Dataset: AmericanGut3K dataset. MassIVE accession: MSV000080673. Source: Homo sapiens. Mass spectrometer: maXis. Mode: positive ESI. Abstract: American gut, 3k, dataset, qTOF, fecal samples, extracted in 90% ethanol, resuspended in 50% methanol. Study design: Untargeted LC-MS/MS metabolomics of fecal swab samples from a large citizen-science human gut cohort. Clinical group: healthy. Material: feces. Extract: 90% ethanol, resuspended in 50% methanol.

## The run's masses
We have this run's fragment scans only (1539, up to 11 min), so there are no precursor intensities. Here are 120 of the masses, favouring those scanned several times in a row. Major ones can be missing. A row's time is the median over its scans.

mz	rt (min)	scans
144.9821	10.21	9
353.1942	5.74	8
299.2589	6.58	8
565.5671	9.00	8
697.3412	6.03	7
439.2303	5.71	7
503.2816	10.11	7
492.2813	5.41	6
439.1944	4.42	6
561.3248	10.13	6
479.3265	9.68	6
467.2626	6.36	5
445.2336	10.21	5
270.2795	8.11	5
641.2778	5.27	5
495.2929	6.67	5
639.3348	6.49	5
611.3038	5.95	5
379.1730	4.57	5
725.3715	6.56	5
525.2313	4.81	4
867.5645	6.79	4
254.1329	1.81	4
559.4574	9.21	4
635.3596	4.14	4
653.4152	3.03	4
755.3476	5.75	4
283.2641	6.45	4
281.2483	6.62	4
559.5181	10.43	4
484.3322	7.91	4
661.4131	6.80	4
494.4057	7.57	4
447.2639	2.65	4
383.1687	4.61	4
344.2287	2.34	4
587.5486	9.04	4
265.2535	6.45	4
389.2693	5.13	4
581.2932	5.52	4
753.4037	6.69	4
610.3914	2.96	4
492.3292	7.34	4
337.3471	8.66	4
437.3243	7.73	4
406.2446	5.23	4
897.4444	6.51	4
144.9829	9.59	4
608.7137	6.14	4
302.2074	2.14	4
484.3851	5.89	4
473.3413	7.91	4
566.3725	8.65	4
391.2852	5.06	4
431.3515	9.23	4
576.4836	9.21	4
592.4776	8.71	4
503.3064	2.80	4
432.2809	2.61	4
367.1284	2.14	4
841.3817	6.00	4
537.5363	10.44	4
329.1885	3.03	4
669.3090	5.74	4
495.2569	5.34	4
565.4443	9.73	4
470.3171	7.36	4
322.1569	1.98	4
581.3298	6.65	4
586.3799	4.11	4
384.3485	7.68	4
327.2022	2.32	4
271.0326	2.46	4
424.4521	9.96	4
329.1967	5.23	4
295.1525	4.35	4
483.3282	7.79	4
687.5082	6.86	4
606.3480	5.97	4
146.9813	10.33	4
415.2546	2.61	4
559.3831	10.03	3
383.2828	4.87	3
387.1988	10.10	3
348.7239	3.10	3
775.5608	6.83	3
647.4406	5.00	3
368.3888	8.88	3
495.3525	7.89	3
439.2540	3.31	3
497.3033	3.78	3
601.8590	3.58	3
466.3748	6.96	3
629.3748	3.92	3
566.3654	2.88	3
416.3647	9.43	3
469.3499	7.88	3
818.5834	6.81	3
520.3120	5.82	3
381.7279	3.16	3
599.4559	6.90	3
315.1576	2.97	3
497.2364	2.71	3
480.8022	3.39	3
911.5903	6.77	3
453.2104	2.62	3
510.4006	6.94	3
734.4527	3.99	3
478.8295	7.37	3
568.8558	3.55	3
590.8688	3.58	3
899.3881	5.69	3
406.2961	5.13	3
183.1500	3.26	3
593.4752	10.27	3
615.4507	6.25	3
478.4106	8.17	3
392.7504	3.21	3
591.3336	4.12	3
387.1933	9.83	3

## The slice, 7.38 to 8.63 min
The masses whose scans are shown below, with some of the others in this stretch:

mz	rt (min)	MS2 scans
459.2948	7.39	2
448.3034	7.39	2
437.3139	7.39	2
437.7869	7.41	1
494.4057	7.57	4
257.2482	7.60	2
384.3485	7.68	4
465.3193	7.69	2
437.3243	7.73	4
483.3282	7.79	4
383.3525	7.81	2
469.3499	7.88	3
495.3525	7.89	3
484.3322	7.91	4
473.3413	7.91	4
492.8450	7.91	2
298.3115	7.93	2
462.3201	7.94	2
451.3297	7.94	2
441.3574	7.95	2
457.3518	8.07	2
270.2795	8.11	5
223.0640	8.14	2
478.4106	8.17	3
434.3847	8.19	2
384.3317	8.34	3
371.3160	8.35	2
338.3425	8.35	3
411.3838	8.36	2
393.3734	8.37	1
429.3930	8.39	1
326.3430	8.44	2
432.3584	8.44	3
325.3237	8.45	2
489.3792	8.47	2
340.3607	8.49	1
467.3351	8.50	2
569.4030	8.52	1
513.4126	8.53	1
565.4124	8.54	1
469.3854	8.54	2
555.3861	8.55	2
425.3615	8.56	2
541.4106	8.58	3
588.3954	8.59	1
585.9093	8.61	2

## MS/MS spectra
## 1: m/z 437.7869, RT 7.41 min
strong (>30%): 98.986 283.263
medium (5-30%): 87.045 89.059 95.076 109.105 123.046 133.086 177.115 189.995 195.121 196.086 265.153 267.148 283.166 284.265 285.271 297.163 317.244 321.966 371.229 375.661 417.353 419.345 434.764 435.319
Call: Low-mass fragments fit 89.059 C4H9O2+, 87.045 C4H7O2+. Possible markers: 89.059 (polyethylene glycol unit).

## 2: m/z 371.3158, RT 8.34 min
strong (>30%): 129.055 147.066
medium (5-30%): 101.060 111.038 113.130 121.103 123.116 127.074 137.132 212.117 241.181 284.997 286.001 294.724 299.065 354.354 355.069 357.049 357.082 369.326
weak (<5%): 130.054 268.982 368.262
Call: The ion is C22H43O4+. A better scan would help confirm this.
Assigned peaks: 101.060 = C5H9O2+ | 123.116 = C9H15+ | 127.074 = C7H11O2+ | 129.055 = C6H9O3+ | 137.132 = C10H17+ | 147.066 = C6H11O4+

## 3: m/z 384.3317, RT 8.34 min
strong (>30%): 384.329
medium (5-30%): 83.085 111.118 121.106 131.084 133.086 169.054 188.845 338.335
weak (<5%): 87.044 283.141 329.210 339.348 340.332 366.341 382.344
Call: Low-mass fragments fit 131.084 C10H11+, 111.118 C8H15+, 87.044 C4H7O2+, 83.085 C6H11+.

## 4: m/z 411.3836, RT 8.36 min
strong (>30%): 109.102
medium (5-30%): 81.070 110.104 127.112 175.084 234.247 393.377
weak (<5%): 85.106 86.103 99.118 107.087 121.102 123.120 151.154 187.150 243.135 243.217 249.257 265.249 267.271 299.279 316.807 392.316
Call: The ion is C26H51O3+. A better scan would help confirm this.

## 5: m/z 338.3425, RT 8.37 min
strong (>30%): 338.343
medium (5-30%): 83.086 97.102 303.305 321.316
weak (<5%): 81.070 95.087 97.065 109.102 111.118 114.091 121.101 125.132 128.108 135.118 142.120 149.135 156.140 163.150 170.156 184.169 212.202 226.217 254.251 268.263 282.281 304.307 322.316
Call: A weak lead: FA 22:1 amide, C22H43NO, [M+H]+.
Assigned peaks: 81.070 = C6H9+ | 83.086 = C6H11+ | 97.065 = C6H9O+ | 97.102 = C7H13+ | 114.091 = C6H12NO+ | 121.101 = C9H13+ | 125.132 = C9H17+ | 128.108 = C7H14NO+ | 184.169 = C11H22NO+ | 212.202 = C13H26NO+ | 226.217 = C14H28NO+ | 268.263 = C17H34NO+ loss of C5H10 | 303.305 = C22H39+ loss of H2O + NH3 | 321.316 = C22H41O+ loss of NH3 | 338.343 = C22H44NO+ precursor

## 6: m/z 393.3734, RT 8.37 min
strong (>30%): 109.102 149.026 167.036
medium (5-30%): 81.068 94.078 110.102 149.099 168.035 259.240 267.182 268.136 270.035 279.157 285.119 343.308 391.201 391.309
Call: Ion formula probably C26H49O2+. A better scan would help confirm this.

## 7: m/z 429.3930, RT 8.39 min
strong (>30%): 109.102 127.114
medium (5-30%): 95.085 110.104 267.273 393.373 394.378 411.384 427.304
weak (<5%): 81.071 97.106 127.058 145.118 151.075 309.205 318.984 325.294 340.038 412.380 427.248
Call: The ion is C26H53O4+. A better scan would help confirm this.
Assigned peaks: 95.085 = C7H11+ | 109.102 = C8H13+ | 393.373 = C26H49O2+ loss of 2 H2O | 411.384 = C26H51O3+ loss of H2O

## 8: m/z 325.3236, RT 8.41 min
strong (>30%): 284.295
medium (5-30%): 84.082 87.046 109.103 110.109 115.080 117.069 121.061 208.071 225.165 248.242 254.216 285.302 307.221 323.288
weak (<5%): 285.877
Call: Ion formula probably C20H41N2O+. A better scan would help confirm this.
Assigned peaks: 84.082 = C5H10N+ | 117.069 = C9H9+ | 284.295 = C18H38NO+ loss of C2H3N

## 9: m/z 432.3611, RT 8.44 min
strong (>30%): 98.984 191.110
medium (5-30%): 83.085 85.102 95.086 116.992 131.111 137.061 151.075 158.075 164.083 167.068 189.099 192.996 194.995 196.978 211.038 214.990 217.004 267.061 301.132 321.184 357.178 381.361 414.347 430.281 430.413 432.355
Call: Low-mass fragments fit 95.086 C7H11+, 83.085 C6H11+.

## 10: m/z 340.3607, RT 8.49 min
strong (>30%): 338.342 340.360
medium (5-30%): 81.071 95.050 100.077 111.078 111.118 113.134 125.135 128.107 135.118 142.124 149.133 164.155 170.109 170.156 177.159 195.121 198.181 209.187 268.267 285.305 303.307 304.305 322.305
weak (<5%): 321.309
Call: Low-mass fragments fit 128.107 C7H14NO+, 95.050 C6H7O+, 81.071 C6H9+.

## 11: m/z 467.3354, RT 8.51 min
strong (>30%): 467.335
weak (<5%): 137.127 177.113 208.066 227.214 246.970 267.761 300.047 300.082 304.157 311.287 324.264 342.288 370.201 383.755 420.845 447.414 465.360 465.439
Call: Ion formula probably C27H47O6+. A better scan would help confirm this.

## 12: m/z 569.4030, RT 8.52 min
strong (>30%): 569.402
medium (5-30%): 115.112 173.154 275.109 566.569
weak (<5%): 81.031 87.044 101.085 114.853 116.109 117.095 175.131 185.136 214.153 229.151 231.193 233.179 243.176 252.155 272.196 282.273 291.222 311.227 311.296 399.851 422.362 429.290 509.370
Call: Ion formula probably C30H58NaO8+. A better scan would help confirm this.

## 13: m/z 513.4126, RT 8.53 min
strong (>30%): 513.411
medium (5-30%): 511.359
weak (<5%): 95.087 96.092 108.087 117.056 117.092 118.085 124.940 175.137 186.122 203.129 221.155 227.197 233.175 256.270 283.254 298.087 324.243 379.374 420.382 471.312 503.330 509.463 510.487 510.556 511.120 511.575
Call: Ion formula probably C28H58NaO6+. Another ion of the same compound would help confirm this.

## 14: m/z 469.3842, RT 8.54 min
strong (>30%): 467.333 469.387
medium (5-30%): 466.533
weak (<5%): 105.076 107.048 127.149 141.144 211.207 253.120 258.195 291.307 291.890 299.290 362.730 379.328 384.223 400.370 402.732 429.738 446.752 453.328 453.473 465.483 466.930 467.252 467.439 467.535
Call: Ion formula probably C26H54NaO5+. Another ion of the same compound would help confirm this.

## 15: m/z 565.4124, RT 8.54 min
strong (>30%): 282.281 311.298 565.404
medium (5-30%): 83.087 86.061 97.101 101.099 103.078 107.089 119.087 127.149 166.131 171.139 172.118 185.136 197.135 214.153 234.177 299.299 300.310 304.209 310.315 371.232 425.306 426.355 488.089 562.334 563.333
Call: Low-mass fragments fit 172.118 C6H14N5O+, 97.101 C7H13+.

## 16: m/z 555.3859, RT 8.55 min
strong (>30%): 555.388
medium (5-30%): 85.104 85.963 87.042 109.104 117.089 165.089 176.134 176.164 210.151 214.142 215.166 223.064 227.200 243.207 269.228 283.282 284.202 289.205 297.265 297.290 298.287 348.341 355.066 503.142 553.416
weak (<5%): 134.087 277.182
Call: The ion is C29H56NaO8+. Another ion of the same compound would help confirm this.

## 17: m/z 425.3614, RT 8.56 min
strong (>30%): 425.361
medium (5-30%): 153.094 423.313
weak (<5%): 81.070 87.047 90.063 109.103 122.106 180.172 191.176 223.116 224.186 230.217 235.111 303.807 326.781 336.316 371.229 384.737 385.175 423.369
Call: Ion formula probably C26H49O4+. A better scan would help confirm this.

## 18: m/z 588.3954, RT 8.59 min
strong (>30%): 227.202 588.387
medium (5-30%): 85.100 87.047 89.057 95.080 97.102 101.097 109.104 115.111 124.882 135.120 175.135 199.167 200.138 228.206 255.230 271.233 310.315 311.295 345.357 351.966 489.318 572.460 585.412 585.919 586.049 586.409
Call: Low-mass fragments fit 101.097 C6H13O+, 97.102 C7H13+, 85.100 C6H13+.

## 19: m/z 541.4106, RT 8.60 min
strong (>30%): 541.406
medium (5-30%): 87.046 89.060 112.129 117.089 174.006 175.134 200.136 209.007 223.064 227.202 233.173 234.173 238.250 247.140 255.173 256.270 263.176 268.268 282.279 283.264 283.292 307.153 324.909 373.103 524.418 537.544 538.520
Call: Low-mass fragments fit 89.060 C4H9O2+. Possible markers: 89.060 (polyethylene glycol unit).

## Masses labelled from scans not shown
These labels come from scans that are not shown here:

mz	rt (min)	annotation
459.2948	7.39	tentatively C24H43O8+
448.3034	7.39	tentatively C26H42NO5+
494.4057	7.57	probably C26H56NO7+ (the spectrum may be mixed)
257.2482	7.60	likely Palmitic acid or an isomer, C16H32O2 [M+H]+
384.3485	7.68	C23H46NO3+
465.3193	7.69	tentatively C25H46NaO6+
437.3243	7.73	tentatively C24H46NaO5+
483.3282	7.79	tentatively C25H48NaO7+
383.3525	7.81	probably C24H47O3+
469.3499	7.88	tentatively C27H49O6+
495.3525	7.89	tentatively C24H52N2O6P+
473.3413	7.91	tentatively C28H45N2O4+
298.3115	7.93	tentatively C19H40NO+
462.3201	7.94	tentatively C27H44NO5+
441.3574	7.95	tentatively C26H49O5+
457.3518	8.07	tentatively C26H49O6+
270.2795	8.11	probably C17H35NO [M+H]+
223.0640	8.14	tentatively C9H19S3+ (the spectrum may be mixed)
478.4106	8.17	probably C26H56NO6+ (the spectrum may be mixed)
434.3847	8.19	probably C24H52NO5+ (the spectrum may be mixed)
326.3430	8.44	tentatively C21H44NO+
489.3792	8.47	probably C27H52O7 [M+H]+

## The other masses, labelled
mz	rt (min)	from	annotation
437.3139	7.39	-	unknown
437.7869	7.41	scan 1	unknown
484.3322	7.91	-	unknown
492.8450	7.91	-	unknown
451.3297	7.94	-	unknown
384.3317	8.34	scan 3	unknown
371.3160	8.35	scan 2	probably C22H43O4+
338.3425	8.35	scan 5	tentatively FA 22:1 amide, C22H43NO [M+H]+, usually a lab contaminant
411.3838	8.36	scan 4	probably C26H51O3+
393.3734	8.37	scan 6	tentatively C26H49O2+
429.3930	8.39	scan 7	probably C26H53O4+
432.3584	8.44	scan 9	unknown
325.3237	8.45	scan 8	tentatively C20H41N2O+
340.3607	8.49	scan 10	unknown
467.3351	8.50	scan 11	tentatively C27H47O6+
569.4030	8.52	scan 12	tentatively C30H58NaO8+
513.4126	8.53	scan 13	tentatively C28H58NaO6+
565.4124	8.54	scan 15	unknown
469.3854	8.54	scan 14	tentatively C26H54NaO5+
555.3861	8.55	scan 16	probably C29H56NaO8+
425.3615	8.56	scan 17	tentatively C26H49O4+
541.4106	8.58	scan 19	unknown
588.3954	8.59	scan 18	unknown
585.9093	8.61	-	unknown